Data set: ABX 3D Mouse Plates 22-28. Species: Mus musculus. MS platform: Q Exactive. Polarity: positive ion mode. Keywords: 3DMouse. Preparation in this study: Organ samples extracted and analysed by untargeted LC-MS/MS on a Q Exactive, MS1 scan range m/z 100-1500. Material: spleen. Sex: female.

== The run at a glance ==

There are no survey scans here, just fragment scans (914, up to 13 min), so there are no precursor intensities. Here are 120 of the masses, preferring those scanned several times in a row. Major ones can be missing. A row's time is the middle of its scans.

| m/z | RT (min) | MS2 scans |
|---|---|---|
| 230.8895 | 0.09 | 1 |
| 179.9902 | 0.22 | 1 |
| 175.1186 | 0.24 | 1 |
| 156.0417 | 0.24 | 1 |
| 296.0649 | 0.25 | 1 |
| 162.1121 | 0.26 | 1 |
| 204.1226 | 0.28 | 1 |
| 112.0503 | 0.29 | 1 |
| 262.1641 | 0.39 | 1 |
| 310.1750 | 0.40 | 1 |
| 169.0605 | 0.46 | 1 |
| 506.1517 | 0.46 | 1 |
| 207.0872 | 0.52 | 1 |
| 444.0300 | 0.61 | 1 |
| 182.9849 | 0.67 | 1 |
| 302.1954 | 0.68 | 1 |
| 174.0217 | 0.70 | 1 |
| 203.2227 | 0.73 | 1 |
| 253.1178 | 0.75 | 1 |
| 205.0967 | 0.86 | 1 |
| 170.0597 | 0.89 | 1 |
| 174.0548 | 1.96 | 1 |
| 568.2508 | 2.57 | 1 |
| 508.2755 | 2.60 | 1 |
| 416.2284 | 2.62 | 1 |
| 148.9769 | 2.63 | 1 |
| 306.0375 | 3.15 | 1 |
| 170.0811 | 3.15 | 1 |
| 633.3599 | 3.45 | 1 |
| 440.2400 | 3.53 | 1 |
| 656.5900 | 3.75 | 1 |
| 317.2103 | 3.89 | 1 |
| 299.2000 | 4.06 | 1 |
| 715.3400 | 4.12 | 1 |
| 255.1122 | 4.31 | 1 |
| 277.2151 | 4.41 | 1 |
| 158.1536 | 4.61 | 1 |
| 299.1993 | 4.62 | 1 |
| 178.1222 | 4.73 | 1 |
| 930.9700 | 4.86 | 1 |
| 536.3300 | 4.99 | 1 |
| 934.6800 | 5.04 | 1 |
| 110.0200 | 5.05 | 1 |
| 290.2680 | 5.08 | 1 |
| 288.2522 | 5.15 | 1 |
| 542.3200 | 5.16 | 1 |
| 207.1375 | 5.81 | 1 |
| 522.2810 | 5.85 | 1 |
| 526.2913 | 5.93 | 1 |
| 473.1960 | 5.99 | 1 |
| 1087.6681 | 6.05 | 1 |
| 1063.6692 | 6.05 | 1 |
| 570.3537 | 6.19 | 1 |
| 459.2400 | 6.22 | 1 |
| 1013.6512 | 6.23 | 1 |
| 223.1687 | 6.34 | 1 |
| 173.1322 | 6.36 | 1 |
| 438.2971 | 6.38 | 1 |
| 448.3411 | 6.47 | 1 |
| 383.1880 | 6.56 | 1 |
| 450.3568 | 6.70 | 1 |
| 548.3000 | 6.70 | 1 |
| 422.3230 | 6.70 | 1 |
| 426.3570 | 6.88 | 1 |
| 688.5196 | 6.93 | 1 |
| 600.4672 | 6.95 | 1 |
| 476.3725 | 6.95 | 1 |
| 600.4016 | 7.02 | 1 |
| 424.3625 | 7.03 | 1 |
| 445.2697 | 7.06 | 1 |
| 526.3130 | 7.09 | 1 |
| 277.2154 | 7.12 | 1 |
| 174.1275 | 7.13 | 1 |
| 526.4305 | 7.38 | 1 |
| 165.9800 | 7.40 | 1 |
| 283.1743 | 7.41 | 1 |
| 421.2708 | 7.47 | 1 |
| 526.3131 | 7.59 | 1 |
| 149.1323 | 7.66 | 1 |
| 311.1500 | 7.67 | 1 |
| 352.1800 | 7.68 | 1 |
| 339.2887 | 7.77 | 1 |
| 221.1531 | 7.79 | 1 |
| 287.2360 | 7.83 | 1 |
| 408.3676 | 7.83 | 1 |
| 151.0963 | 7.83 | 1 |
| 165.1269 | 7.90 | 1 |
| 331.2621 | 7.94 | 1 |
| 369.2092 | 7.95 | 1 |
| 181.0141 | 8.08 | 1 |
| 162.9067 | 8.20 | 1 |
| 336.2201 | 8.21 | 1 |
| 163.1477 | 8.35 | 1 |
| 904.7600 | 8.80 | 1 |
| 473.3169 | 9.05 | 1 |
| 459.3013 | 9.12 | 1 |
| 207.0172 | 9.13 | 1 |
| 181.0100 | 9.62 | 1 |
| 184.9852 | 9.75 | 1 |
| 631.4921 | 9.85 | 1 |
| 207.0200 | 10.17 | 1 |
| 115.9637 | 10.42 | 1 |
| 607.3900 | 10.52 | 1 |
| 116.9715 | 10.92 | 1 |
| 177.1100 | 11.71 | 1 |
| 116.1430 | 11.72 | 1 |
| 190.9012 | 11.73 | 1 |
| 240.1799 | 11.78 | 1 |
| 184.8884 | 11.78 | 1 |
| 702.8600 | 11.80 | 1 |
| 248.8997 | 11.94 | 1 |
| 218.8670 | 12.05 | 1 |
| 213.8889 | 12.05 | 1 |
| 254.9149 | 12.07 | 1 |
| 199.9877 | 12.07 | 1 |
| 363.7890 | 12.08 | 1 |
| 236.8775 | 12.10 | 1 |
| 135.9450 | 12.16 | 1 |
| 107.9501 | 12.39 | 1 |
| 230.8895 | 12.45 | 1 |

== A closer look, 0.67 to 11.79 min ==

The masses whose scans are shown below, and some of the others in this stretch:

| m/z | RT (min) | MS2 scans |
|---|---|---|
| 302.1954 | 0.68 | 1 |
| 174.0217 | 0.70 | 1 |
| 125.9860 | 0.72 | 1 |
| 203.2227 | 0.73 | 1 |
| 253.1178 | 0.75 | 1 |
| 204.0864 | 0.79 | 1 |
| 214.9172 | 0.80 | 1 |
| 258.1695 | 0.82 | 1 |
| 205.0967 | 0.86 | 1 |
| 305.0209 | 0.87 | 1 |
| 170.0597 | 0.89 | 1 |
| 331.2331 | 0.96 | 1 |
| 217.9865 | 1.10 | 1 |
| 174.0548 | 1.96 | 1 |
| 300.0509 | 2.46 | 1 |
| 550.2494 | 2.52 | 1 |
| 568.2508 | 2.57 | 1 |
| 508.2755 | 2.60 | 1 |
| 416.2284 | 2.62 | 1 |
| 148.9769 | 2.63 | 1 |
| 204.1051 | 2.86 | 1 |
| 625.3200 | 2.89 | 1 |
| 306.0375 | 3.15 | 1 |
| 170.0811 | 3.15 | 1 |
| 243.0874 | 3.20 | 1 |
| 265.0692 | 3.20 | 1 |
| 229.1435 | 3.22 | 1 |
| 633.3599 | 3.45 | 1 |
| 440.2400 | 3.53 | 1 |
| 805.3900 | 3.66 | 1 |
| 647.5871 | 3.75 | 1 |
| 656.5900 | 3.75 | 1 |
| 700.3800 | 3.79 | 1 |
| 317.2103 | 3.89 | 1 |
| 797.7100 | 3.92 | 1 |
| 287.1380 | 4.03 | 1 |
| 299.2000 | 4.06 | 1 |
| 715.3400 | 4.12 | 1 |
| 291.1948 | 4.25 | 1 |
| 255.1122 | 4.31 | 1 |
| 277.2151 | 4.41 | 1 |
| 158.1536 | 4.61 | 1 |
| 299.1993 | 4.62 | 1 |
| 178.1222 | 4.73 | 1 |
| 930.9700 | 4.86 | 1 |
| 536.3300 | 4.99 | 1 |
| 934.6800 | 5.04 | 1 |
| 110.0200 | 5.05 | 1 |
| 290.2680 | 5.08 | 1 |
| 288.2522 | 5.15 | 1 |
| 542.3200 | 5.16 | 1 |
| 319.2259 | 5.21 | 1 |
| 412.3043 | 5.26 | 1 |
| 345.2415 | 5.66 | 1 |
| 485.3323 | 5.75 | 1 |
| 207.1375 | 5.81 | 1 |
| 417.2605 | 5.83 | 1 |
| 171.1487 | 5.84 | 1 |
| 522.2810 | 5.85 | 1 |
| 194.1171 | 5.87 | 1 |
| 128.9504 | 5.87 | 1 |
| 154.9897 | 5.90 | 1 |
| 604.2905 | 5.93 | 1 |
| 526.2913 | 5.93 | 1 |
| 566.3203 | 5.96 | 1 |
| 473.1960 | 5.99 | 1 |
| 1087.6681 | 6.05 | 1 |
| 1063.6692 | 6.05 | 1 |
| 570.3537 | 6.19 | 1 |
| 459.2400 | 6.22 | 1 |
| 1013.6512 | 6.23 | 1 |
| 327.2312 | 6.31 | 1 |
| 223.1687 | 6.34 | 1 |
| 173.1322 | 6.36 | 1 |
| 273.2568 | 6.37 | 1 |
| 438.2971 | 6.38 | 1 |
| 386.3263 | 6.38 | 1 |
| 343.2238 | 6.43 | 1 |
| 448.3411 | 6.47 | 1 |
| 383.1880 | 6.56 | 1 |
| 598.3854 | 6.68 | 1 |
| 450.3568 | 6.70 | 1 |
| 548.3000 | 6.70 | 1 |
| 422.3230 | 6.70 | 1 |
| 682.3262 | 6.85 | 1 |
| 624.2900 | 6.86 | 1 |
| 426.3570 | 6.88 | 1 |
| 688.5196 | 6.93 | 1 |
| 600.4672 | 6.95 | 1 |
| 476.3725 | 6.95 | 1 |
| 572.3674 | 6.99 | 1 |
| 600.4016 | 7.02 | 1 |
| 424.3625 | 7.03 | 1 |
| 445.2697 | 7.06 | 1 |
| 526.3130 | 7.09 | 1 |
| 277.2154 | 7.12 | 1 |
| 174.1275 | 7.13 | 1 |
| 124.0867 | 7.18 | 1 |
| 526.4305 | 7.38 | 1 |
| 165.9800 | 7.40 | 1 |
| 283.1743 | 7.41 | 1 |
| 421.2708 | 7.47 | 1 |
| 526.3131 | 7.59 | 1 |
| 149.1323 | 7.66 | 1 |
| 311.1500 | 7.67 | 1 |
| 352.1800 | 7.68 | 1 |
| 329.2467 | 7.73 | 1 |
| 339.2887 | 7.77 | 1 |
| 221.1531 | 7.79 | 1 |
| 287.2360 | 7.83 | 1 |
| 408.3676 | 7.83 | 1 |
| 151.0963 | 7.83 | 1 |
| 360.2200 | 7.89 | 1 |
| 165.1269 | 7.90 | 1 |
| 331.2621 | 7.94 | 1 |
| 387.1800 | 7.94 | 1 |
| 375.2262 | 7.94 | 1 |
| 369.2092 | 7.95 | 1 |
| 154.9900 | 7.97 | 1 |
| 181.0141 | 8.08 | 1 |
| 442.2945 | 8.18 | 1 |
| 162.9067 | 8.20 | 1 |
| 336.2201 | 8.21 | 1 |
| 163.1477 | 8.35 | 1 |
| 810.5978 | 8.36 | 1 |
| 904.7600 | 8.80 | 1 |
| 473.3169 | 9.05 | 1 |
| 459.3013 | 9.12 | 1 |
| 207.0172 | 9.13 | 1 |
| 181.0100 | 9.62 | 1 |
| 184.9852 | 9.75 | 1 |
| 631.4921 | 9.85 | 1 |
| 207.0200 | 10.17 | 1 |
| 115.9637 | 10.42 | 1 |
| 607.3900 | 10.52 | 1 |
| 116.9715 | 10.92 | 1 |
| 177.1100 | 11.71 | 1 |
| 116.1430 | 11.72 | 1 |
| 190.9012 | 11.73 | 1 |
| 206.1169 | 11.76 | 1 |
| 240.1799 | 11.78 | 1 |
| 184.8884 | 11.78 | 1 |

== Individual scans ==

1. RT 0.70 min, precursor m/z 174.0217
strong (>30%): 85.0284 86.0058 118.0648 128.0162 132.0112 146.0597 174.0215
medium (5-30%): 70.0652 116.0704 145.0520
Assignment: Ion formula probably C6H8NO3S+. (p = 0.66).
Assigned peaks: 174.0215 C6H8NO3S+ (precursor); 132.0112 C4H6NO2S+ (loss of C2H2O); 128.0162 C5H6NOS+ (loss of CH2O2); 86.0058 C3H4NS+ (loss of C3H4O3); 85.0284 C4H5O2+ (loss of C2H3NOS); 70.0652 C4H8N+
Structure candidates, most likely first: CC(=O)C1=NC(C(=O)O)CS1 as [M+H]+ (in silico): 10%; 7-oxo-4-thia-1-azabicyclo[3.2.0]heptane-2-carboxylic acid, O=C(O)C1CSC2CC(=O)N21 as [M+H]+: 9%; 7-oxo-3-thia-1-azabicyclo[3.2.0]heptane-2-carboxylic acid, O=C(O)C1SCC2CC(=O)N21 as [M+H]+: 8%; 2-(carboxymethyl)-1,3-thiazolidine-4-carboxylic acid, O=C(O)CC1NC(C(=O)O)CS1 as [M+H-H2O]+: 6%; not listed: 67%

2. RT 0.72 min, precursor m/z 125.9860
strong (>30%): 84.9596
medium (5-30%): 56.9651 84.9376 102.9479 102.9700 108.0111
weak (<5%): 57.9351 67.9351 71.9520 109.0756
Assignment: Likely inorganic or metal-containing ion. (p = 0.80)

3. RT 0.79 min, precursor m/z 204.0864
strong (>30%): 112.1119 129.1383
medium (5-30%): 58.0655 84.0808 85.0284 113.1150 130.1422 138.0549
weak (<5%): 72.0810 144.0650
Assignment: Ion formula probably C8H14NO5+.

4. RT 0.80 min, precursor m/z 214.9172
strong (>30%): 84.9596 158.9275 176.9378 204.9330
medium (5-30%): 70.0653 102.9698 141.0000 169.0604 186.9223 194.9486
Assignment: Likely inorganic or metal-containing ion. (p = 0.80)

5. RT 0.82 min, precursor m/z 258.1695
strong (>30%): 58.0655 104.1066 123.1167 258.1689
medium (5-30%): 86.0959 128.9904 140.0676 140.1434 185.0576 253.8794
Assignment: Ion formula probably C13H24NO4+. (p = 0.75).
Assigned peaks: 258.1689 C13H24NO4+ (precursor); 140.1434 C9H18N+; 123.1167 C9H15+; 104.1066 C5H14NO+; 86.0959 C5H12N+; 58.0655 C3H8N+
Structure candidates for C13H23NO4 [M+H]+, most likely first: 4-oxo-4-(2,2,6,6-tetramethylpiperidin-4-yl)oxybutanoic acid, CC1(C)CC(OC(=O)CCC(=O)O)CC(C)(C)N1: 15%; C=C(C)CC(CC(=O)OCCCN(C)C)C(=O)O: 8%; COC(=O)CC(=O)OC1CC(C)(C)NC(C)(C)C1: 5%; not listed: 72%

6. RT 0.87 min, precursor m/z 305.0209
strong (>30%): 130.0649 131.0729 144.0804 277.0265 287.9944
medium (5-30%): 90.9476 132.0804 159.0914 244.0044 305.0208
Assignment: Mass differences fit NH3 to 287.9944, CO to 277.0265. By mass alone: 130.0649 C9H8N+.

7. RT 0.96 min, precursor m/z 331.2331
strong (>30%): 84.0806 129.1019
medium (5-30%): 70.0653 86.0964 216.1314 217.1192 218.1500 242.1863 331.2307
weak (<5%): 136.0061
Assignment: C15H31N4O4+; most likely C15H30N4O4 as [M+H]+. No structure assigned. (p = 0.98).
Assigned peaks: 331.2307 C15H31N4O4+ (precursor); 242.1863 C12H24N3O2+ (loss of C3H7NO2); 218.1500 C9H20N3O3+; 129.1019 C6H13N2O+; 86.0964 C5H12N+; 84.0806 C5H10N+; 70.0653 C4H8N+
Structure candidates for C15H30N4O4 [M+H]+, most likely first: Ile-Lys-Ala, CCC(C)C(N)C(=O)NC(CCCCN)C(=O)NC(C)C(=O)O: 10%; Leu-Lys-Ala, CC(C)CC(N)C(=O)NC(CCCCN)C(=O)NC(C)C(=O)O: 3%; not listed: 87%

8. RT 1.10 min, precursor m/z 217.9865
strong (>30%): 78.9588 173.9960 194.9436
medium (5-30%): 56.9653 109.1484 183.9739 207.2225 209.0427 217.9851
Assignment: Likely inorganic or metal-containing ion. (p = 0.80)

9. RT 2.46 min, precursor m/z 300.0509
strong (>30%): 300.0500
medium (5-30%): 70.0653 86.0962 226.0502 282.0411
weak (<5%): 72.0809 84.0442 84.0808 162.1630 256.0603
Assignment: Mass differences fit H2O to 282.0411, CO2 to 256.0603, C2H2O3 to 226.0502. By mass alone: 86.0962 C5H12N+, 84.0808 C5H10N+, 84.0442 C4H6NO+, 72.0809 C4H10N+, 70.0653 C4H8N+. Candidate ion formulas, none certain: C10H15NNaO6S+, score 0.26.

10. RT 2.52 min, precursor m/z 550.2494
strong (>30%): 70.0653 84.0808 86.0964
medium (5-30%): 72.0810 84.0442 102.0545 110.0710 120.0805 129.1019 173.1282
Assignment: The ion is C25H36N5O9+. A better scan would help confirm this. (p = 0.97).
Assigned peaks: 173.1282 C8H17N2O2+; 129.1019 C6H13N2O+; 120.0805 C8H10N+; 110.0710 C5H8N3+; 102.0545 C4H8NO2+; 86.0964 C5H12N+; 84.0808 C5H10N+; 84.0442 C4H6NO+; 72.0810 C4H10N+; 70.0653 C4H8N+

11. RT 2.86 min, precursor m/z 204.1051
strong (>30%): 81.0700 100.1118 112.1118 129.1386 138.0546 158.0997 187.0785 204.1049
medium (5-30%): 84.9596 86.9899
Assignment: C9H18NO2S+; most likely C9H17NO2S as [M+H]+. No structure assigned. (p = 0.81). Class: Carboxylic acids and derivatives. A better scan would help confirm this.
Assigned peaks: 204.1049 C9H18NO2S+ (precursor); 187.0785 C9H15O2S+ (loss of NH3); 158.0997 C8H16NS+ (loss of CH2O2); 112.1118 C7H14N+ (loss of C2H4O2S); 100.1118 C6H14N+; 86.9899 C3H3OS+; 81.0700 C6H9+
Structure candidates for C9H17NO2S [M+H]+, most likely first: 2-pentyl-1,3-thiazolidine-4-carboxylic acid, CCCCCC1NC(C(=O)O)CS1: 31%; 2-pentan-2-yl-1,3-thiazolidine-4-carboxylic acid, CCCC(C)C1NC(C(=O)O)CS1: 14%; not listed: 55%

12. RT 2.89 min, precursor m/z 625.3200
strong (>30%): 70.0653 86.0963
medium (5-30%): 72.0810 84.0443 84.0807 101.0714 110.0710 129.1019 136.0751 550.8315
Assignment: By mass alone: 136.0751 C8H10NO+, 129.1019 C6H13N2O+, 110.0710 C5H8N3+, 101.0714 C4H9N2O+, 86.0963 C5H12N+, 84.0807 C5H10N+, 84.0443 C4H6NO+, 72.0810 C4H10N+, 70.0653 C4H8N+.

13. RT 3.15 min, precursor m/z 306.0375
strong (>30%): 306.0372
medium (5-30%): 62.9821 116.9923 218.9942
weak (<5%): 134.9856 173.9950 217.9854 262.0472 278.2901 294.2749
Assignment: Mass differences fit CO2 to 262.0472, C5H8O4 to 173.9950.

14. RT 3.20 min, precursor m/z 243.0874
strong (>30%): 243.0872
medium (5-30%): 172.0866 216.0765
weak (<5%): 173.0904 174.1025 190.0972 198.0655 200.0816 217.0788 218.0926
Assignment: Neutral formula C12H10N4O2 ([M+H]+); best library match lumichrome, SMILES Cc1cc2nc3nc(O)nc(O)c3nc2cc1C. No standard was run, so an isomer is possible.
Assigned peaks: 243.0872 C12H11N4O2+ (precursor); 216.0765 C11H10N3O2+ (loss of HCN); 200.0816 C11H10N3O+ (loss of HNCO); 198.0655 C11H8N3O+ (loss of CH3NO); 172.0866 C10H10N3+ (loss of C2HNO2)

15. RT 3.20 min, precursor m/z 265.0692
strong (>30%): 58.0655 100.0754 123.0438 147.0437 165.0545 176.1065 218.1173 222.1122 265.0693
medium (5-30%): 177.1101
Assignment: Comes out with scan 14, and together they fit one molecule, C12H10N4O2, as [M+H]+ there and [M+Na]+ here. The ion is then C12H10N4NaO2+.

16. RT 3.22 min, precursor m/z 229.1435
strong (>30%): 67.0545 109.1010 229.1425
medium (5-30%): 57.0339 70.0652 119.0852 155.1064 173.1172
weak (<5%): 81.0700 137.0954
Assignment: By mass alone: 173.1172 C9H17O3+, 155.1064 C9H15O2+, 109.1010 C8H13+, 70.0652 C4H8N+, 67.0545 C5H7+, 57.0339 C3H5O+.

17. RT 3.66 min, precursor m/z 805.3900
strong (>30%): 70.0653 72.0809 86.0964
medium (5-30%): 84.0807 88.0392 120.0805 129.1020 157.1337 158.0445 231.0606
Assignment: By mass alone: 158.0445 C6H8NO4+, 157.1337 C8H17N2O+, 129.1020 C6H13N2O+, 120.0805 C8H10N+, 88.0392 C3H6NO2+, 86.0964 C5H12N+, 84.0807 C5H10N+, 72.0809 C4H10N+, 70.0653 C4H8N+.

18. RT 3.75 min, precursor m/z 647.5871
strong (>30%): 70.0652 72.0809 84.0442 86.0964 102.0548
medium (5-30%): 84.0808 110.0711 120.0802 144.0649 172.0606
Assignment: By mass alone: 144.0649 C6H10NO3+, 120.0802 C8H10N+, 110.0711 C5H8N3+, 102.0548 C4H8NO2+, 86.0964 C5H12N+, 84.0808 C5H10N+, 84.0442 C4H6NO+, 72.0809 C4H10N+, 70.0652 C4H8N+. Candidate ion formulas, none certain: C44H75N2O+, score 0.12.

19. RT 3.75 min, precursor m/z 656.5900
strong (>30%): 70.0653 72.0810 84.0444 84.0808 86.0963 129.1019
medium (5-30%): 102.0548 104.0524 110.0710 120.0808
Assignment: By mass alone: 129.1019 C6H13N2O+, 120.0808 C8H10N+, 110.0710 C5H8N3+, 102.0548 C4H8NO2+, 86.0963 C5H12N+, 84.0808 C5H10N+, 84.0444 C4H6NO+, 72.0810 C4H10N+, 70.0653 C4H8N+.

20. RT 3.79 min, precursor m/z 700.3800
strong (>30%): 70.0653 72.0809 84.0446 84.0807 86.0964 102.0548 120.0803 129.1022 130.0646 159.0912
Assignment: By mass alone: 159.0912 C10H11N2+, 130.0646 C9H8N+, 129.1022 C6H13N2O+, 120.0803 C8H10N+, 102.0548 C4H8NO2+, 86.0964 C5H12N+, 84.0807 C5H10N+, 84.0446 C4H6NO+, 72.0809 C4H10N+, 70.0653 C4H8N+.

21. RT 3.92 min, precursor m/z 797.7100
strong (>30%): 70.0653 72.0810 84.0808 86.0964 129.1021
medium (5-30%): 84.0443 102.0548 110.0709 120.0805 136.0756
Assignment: By mass alone: 136.0756 C8H10NO+, 129.1021 C6H13N2O+, 120.0805 C8H10N+, 110.0709 C5H8N3+, 102.0548 C4H8NO2+, 86.0964 C5H12N+, 84.0808 C5H10N+, 84.0443 C4H6NO+, 72.0810 C4H10N+, 70.0653 C4H8N+.

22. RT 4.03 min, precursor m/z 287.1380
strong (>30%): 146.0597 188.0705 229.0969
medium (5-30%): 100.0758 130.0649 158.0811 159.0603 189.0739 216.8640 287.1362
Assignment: C16H19N2O3+; most likely C16H18N2O3 as [M+H]+. No structure assigned. (p = 0.96).
Assigned peaks: 287.1362 C16H19N2O3+ (precursor); 229.0969 C13H13N2O2+ (loss of C3H6O); 188.0705 C11H10NO2+ (loss of C5H9NO); 158.0811 C7H12NO3+; 146.0597 C9H8NO+; 130.0649 C9H8N+; 100.0758 C5H10NO+
Structure candidates for C16H18N2O3 [M+H]+, most likely first: CC(=O)C=C(C)NC(Cc1c[nH]c2ccccc12)C(=O)O: 49%; not listed: 51%

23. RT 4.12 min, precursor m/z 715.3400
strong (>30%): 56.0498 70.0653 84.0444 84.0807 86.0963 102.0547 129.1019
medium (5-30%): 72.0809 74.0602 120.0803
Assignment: By mass alone: 129.1019 C6H13N2O+, 120.0803 C8H10N+, 102.0547 C4H8NO2+, 86.0963 C5H12N+, 84.0807 C5H10N+, 84.0444 C4H6NO+, 74.0602 C3H8NO+, 72.0809 C4H10N+, 70.0653 C4H8N+, 56.0498 C3H6N+.

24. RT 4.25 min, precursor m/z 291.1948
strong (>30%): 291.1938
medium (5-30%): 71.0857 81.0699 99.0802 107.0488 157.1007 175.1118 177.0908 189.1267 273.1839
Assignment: Ion formula probably C18H27O3+. (p = 0.79).
Assigned peaks: 291.1938 C18H27O3+ (precursor); 273.1839 C18H25O2+ (loss of H2O); 189.1267 C13H17O+; 177.0908 C11H13O2+; 175.1118 C12H15O+; 157.1007 C12H13+; 107.0488 C7H7O+; 99.0802 C6H11O+; 81.0699 C6H9+; 71.0857 C5H11+

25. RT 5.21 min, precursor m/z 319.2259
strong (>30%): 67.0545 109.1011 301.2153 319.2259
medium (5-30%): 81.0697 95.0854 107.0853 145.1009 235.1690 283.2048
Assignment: The ion is C20H31O3+. (p = 1.00).
Assigned peaks: 319.2259 C20H31O3+ (precursor); 301.2153 C20H29O2+ (loss of H2O); 283.2048 C20H27O+ (loss of 2 H2O); 235.1690 C15H23O2+ (loss of C5H8O); 145.1009 C11H13+; 109.1011 C8H13+; 107.0853 C8H11+; 95.0854 C7H11+; 81.0697 C6H9+; 67.0545 C5H7+

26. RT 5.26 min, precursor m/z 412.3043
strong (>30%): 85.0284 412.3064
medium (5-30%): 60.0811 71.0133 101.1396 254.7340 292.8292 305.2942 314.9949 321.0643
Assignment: Level 3: CAR 16:2;O | C23H41NO5 | [M+H]+. Only the carbons, unsaturation and extra oxygens of the chain are known.
Assigned peaks: 412.3064 C23H42NO5+ (precursor); 85.0284 C4H5O2+; 71.0133 C3H3O2+; 60.0811 C3H10N+

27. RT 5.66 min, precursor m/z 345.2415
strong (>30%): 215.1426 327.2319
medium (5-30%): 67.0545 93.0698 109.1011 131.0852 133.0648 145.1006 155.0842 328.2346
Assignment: The ion is C22H33O3+. (p = 1.00).
Assigned peaks: 327.2319 C22H31O2+ (loss of H2O); 215.1426 C15H19O+; 145.1006 C11H13+; 133.0648 C9H9O+; 131.0852 C10H11+; 109.1011 C8H13+; 93.0698 C7H9+; 67.0545 C5H7+

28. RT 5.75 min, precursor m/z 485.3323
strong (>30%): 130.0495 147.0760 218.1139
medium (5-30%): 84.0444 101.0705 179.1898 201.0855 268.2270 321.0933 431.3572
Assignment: C24H45N4O6+; most likely C24H44N4O6 as [M+H]+. No structure assigned. (p = 0.95).
Assigned peaks: 268.2270 C16H30NO2+; 218.1139 C8H16N3O4+; 147.0760 C5H11N2O3+; 130.0495 C5H8NO3+; 101.0705 C4H9N2O+; 84.0444 C4H6NO+
Structure candidates for C24H44N4O6 [M+H]+, most likely first: CCCCCCCCCCCCCC(=O)NCC(=O)NC(C)C(=O)NC(CCC(N)=O)C(=O)O: 49%; not listed: 51%

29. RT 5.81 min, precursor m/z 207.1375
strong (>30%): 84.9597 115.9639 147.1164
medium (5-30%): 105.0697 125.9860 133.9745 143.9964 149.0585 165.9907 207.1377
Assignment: Ion formula probably C13H19O2+. A better scan would help confirm this. Much of the strong signal is not assigned to this ion.

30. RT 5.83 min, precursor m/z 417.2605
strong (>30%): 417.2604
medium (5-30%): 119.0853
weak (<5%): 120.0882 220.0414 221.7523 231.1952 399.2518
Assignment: Ion formula probably C23H38NaO5+. A better scan would help confirm this. (p = 0.81).
Assigned peaks: 417.2604 C23H38NaO5+ (precursor); 231.1952 C13H27O3+; 119.0853 C9H11+

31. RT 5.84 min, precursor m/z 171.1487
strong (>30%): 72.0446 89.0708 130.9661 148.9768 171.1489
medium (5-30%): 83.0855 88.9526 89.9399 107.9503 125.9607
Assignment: Ion formula probably C9H19N2O+.

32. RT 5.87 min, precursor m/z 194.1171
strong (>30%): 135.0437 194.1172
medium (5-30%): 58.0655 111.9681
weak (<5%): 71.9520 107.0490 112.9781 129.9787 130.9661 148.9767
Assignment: [M]+ of C11H16NO2; best candidate, uncertain: (4-carboxyphenyl)methyl-trimethylazanium, C[N+](C)(C)Cc1ccc(C(=O)O)cc1. (p = 0.57).
Assigned peaks: 194.1172 C11H16NO2+ (precursor); 135.0437 C8H7O2+ (loss of C3H9N); 58.0655 C3H8N+
Structure candidates for C11H16NO2 [M]+, most likely first: (4-carboxyphenyl)methyl-trimethylazanium, C[N+](C)(C)Cc1ccc(C(=O)O)cc1: 57%; (3-carboxyphenyl)methyl-trimethylazanium, C[N+](C)(C)Cc1cccc(C(=O)O)c1: 6%; not listed: 37%

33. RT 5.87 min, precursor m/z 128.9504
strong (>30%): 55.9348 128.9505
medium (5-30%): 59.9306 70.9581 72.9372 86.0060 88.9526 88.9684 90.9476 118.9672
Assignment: Likely inorganic or metal-containing ion. (p = 0.80)

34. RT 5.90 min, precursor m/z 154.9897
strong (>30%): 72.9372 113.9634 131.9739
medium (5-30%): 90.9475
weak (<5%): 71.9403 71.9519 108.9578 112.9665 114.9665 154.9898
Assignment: Likely inorganic or metal-containing ion. (p = 0.80)

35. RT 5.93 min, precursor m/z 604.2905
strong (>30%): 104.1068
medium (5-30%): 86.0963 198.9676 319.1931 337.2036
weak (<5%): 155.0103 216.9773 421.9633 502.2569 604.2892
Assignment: By mass alone: 104.1068 C5H14NO+, 86.0963 C5H12N+.

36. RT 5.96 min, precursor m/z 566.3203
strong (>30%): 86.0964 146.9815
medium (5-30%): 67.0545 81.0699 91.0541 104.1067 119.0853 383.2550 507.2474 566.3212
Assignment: C28H50NNaO7P+; most likely C28H50NO7P as [M+Na]+. No structure assigned. (p = 0.98).
Assigned peaks: 566.3212 C28H50NNaO7P+ (precursor); 507.2474 C25H41NaO7P+ (loss of C3H9N); 146.9815 C2H5NaO4P+; 119.0853 C9H11+; 104.1067 C5H14NO+; 91.0541 C7H7+; 86.0964 C5H12N+; 81.0699 C6H9+; 67.0545 C5H7+

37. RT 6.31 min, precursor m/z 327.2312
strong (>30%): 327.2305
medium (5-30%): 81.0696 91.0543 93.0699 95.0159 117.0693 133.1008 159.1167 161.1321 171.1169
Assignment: The ion is C22H31O2+. (p = 0.99).
Assigned peaks: 327.2305 C22H31O2+ (precursor); 171.1169 C13H15+; 161.1321 C12H17+; 159.1167 C12H15+; 133.1008 C10H13+; 117.0693 C9H9+; 93.0699 C7H9+; 91.0543 C7H7+; 81.0696 C6H9+

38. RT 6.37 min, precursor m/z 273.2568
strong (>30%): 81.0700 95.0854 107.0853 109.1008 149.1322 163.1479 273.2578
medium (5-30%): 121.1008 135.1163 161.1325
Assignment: The ion is C20H33+. (p = 1.00).
Assigned peaks: 273.2578 C20H33+ (precursor); 163.1479 C12H19+; 161.1325 C12H17+; 149.1322 C11H17+; 135.1163 C10H15+; 121.1008 C9H13+; 109.1008 C8H13+; 107.0853 C8H11+; 95.0854 C7H11+; 81.0700 C6H9+

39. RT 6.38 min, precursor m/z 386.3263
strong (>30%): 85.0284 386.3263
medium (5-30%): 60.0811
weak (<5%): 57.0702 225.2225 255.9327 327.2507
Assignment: Fragments are those of a acylcarnitine. Mass fits CAR 15:0, C22H43NO4, as [M+H]+. Branching and the place of the chain on the backbone are not determined.
Assigned peaks: 386.3263 C22H44NO4+ (precursor); 85.0284 C4H5O2+; 60.0811 C3H10N+

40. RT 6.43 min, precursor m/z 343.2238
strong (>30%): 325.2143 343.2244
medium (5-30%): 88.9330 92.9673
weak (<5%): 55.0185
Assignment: The ion is C20H32NaO3+. (p = 0.91).
Assigned peaks: 343.2244 C20H32NaO3+ (precursor); 325.2143 C20H30NaO2+ (loss of H2O); 55.0185 C3H3O+
Structure candidates for C20H32O3 [M+Na]+, most likely first: C=CC(C)(O)CCC1C(=C)CCC2C(C)(C(=O)O)CCCC12C: 13%; not listed: 87%

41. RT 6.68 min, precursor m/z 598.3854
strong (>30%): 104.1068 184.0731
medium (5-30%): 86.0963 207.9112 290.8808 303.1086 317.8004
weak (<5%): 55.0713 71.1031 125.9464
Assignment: Level 3: LPC 24:5 | C32H56NO7P | [M+H]+. Double-bond position and branching are not determined.
Assigned peaks: 184.0731 C5H15NO4P+; 104.1068 C5H14NO+; 86.0963 C5H12N+

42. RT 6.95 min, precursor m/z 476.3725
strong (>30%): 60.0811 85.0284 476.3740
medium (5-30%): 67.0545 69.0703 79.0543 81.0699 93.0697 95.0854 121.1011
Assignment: The ion is C29H50NO4+. (p = 1.00).
Assigned peaks: 476.3740 C29H50NO4+ (precursor); 121.1011 C9H13+; 95.0854 C7H11+; 93.0697 C7H9+; 85.0284 C4H5O2+; 81.0699 C6H9+; 79.0543 C6H7+; 69.0703 C5H9+; 67.0545 C5H7+; 60.0811 C3H10N+

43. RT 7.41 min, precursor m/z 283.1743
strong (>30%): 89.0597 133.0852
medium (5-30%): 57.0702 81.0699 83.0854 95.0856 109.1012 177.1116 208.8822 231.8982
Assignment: The ion is C12H27O7+. (p = 1.00). Class: Organooxygen compounds. May be an in-source fragment.
Assigned peaks: 177.1116 C8H17O4+; 133.0852 C6H13O3+; 109.1012 C8H13+; 95.0856 C7H11+; 89.0597 C4H9O2+; 83.0854 C6H11+; 81.0699 C6H9+; 57.0702 C4H9+

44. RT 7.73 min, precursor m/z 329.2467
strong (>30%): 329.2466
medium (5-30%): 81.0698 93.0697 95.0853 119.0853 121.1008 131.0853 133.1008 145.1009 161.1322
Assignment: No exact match. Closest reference: FA 20:4;O ([M+H-H2O]+ 303.2319), shifted by +26.0157 (+C2H2). Ion formula C22H33O2+. Probably C2H2 more (two carbons and a double bond); the site is not known. The formula is firmer than the structure.
Assigned peaks: 329.2466 C22H33O2+ (precursor); 161.1322 C12H17+; 145.1009 C11H13+; 133.1008 C10H13+; 131.0853 C10H11+; 121.1008 C9H13+; 119.0853 C9H11+; 95.0853 C7H11+; 93.0697 C7H9+; 81.0698 C6H9+

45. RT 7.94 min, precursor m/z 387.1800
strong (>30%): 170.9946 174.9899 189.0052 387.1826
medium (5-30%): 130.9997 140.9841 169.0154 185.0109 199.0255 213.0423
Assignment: Likely metal adduct ion. (p = 0.83)

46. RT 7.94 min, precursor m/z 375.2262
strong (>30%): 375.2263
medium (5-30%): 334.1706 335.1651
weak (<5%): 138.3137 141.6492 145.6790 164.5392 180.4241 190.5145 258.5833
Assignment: Ion formula probably C21H31N2O4+. A better scan would help confirm this.

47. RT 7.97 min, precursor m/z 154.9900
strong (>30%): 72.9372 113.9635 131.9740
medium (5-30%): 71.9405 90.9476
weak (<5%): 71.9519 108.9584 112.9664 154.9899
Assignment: Likely inorganic or metal-containing ion. (p = 0.80)

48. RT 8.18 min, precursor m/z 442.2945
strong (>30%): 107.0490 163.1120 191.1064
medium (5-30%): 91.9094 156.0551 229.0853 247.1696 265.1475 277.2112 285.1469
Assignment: C27H40NO4+; most likely C27H36O4 as [M+NH4]+. No structure assigned. (p = 0.94).
Assigned peaks: 285.1469 C18H21O3+; 247.1696 C16H23O2+; 229.0853 C14H13O3+; 191.1064 C12H15O2+; 163.1120 C11H15O+; 107.0490 C7H7O+

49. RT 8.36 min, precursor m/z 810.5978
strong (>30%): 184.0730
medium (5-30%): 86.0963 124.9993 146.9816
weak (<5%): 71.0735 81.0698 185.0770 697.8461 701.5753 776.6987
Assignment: C46H85NO8P+; most likely C46H84NO8P as [M+H]+. No structure assigned. (p = 0.93).
Assigned peaks: 184.0730 C5H15NO4P+; 124.9993 C2H6O4P+; 86.0963 C5H12N+

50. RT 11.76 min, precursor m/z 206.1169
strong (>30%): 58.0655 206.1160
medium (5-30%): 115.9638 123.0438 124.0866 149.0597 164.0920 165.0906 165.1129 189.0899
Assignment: The ion is C12H16NO2+. (p = 0.99).
Assigned peaks: 206.1160 C12H16NO2+ (precursor); 189.0899 C12H13O2+ (loss of NH3); 165.0906 C10H13O2+ (loss of C2H3N); 149.0597 C9H9O2+ (loss of C3H7N); 123.0438 C7H7O2+ (loss of C5H9N); 58.0655 C3H8N+

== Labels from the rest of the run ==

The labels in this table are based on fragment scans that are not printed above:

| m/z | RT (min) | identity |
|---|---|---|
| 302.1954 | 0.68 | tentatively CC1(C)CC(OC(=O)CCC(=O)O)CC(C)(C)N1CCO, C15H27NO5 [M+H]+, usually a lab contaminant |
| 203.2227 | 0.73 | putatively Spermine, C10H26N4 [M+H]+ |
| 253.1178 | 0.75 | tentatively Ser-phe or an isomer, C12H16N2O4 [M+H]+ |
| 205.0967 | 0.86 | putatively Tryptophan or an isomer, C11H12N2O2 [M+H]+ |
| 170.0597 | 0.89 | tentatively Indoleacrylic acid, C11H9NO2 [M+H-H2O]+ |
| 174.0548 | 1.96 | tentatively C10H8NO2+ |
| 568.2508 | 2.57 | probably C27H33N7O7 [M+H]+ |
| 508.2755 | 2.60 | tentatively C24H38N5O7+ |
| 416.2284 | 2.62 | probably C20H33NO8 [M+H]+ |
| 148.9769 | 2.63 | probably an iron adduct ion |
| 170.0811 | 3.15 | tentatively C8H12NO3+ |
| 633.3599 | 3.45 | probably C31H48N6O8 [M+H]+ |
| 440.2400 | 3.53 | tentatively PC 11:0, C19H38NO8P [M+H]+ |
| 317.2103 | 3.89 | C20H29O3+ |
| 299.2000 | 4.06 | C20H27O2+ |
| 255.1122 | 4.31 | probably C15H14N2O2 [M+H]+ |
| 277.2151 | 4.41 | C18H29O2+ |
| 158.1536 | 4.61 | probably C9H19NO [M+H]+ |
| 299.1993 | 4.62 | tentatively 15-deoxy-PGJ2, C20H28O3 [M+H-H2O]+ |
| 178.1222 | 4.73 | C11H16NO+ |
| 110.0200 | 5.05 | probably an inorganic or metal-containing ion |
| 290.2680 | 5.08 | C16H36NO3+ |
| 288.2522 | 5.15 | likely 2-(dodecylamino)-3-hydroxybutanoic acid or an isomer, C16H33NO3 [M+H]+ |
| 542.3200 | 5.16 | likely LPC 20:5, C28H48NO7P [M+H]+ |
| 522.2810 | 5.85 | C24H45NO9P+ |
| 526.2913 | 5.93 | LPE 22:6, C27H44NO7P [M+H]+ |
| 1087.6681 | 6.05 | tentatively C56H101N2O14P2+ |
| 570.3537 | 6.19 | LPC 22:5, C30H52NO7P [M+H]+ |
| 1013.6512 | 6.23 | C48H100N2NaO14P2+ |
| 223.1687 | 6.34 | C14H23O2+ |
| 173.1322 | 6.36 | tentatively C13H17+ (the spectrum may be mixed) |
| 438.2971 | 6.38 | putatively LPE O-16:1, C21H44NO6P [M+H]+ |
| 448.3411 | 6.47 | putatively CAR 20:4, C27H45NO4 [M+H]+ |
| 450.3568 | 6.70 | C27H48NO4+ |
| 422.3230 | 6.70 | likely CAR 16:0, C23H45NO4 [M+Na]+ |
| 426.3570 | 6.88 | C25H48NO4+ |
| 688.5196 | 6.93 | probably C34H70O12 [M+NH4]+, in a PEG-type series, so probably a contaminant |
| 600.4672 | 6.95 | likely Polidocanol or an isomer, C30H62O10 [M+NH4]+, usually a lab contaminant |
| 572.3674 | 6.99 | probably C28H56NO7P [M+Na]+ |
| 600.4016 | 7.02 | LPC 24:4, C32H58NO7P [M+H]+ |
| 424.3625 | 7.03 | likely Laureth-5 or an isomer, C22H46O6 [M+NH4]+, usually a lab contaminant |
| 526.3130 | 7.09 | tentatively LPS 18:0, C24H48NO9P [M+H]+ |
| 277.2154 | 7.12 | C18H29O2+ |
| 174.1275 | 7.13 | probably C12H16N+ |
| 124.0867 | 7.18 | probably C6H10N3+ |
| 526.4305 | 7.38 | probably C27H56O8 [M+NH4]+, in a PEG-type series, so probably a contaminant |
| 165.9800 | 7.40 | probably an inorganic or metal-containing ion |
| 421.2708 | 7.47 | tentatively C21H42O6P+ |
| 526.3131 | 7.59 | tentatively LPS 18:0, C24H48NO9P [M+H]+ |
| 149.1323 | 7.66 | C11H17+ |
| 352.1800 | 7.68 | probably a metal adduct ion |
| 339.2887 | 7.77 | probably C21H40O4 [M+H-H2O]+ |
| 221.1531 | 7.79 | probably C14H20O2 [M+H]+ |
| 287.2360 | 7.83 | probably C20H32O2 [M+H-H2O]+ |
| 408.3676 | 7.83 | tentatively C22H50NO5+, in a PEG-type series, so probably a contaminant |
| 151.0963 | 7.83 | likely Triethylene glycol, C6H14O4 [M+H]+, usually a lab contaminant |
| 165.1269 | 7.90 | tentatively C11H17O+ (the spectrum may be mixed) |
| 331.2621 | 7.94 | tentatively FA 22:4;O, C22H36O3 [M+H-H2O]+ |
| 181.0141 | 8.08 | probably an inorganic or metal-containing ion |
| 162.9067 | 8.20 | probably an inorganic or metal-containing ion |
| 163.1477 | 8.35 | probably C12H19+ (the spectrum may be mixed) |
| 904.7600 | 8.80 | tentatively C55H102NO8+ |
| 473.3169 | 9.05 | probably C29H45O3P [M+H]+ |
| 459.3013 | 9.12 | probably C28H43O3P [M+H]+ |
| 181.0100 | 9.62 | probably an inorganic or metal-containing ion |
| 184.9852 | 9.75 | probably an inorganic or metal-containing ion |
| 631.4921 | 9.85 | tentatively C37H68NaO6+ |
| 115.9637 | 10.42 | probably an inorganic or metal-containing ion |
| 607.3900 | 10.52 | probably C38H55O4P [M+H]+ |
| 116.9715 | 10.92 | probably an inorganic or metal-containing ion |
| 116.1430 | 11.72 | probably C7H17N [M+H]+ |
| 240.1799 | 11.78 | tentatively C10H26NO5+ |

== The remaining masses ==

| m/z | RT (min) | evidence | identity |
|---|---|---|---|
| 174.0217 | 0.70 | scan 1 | tentatively C6H8NO3S+ |
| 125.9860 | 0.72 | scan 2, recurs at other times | probably an inorganic or metal-containing ion (perhaps background, or a peak's tail) |
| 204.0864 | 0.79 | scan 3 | tentatively C8H14NO5+ |
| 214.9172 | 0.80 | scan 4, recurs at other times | probably an inorganic or metal-containing ion (perhaps background, or a peak's tail) |
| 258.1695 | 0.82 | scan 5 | tentatively C13H24NO4+ |
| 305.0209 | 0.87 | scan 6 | unknown |
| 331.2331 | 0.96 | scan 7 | probably C15H30N4O4 [M+H]+ |
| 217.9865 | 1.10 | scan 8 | probably an inorganic or metal-containing ion |
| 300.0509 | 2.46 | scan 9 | unknown |
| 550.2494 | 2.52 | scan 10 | probably C25H36N5O9+ |
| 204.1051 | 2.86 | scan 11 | probably C9H17NO2S [M+H]+ |
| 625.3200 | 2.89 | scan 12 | unknown |
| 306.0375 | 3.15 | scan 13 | unknown |
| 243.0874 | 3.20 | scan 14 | putatively lumichrome, C12H10N4O2 [M+H]+ |
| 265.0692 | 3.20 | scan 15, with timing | probably [M+Na]+ of the molecule that gives 243.0874 (putatively lumichrome) |
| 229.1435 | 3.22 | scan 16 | unknown |
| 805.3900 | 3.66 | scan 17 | unknown |
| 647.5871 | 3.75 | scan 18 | unknown |
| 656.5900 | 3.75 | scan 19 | unknown |
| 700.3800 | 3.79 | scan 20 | unknown |
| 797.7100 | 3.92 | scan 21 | unknown |
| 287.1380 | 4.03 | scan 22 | probably C16H18N2O3 [M+H]+ |
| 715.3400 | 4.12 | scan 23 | unknown |
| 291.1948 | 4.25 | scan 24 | tentatively C18H27O3+ |
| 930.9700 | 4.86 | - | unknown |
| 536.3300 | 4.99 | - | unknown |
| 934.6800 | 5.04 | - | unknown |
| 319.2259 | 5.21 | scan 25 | C20H31O3+ |
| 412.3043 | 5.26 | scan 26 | CAR 16:2;O, C23H41NO5 [M+H]+ |
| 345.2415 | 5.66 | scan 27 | C22H33O3+ |
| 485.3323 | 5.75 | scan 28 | probably C24H44N4O6 [M+H]+ |
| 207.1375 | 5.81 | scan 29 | tentatively C13H19O2+ (the spectrum may be mixed) |
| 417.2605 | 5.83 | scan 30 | tentatively C23H38NaO5+ |
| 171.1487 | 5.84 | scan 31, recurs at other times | tentatively C9H19N2O+ (perhaps background, or a peak's tail) |
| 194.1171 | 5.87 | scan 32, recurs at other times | tentatively (4-carboxyphenyl)methyl-trimethylazanium, C11H16NO2 [M]+, usually a lab contaminant (perhaps background, or a peak's tail) |
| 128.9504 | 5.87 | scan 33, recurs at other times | probably an inorganic or metal-containing ion (perhaps background, or a peak's tail) |
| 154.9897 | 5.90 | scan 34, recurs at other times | probably an inorganic or metal-containing ion (perhaps background, or a peak's tail) |
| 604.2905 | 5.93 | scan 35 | unknown |
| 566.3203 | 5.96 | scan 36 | probably C28H50NO7P [M+Na]+ |
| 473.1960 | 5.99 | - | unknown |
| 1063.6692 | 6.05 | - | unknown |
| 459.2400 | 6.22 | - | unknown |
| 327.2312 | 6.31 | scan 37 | C22H31O2+ |
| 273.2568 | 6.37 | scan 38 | C20H33+ |
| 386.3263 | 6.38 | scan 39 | CAR 15:0, C22H43NO4 [M+H]+ |
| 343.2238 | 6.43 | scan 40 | C20H32NaO3+ |
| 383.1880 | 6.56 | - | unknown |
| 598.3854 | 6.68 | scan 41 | LPC 24:5, C32H56NO7P [M+H]+ |
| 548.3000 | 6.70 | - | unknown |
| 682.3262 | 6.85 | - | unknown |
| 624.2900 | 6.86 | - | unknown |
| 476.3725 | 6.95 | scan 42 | C29H50NO4+ |
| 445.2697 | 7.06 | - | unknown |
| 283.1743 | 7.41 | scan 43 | C12H27O7+ |
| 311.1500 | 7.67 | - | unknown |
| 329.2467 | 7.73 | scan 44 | C22H33O2+ |
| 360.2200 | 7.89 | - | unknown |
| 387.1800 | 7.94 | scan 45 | probably a metal adduct ion |
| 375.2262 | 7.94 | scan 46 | tentatively C21H31N2O4+ |
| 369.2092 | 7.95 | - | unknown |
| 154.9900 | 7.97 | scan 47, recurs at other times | probably an inorganic or metal-containing ion (perhaps background, or a peak's tail) |
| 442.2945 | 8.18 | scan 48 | probably C27H36O4 [M+NH4]+ |
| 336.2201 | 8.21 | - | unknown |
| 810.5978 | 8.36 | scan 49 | probably C46H84NO8P [M+H]+ |
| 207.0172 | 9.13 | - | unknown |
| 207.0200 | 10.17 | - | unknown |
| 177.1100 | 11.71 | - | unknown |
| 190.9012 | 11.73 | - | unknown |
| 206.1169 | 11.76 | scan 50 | C12H16NO2+ |
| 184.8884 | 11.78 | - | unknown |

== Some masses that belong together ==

- At 3.20 min, 2 masses probably come from one molecule, putatively lumichrome (C12H10N4O2): 243.0874 [M+H]+ and 265.0692 [M+Na]+.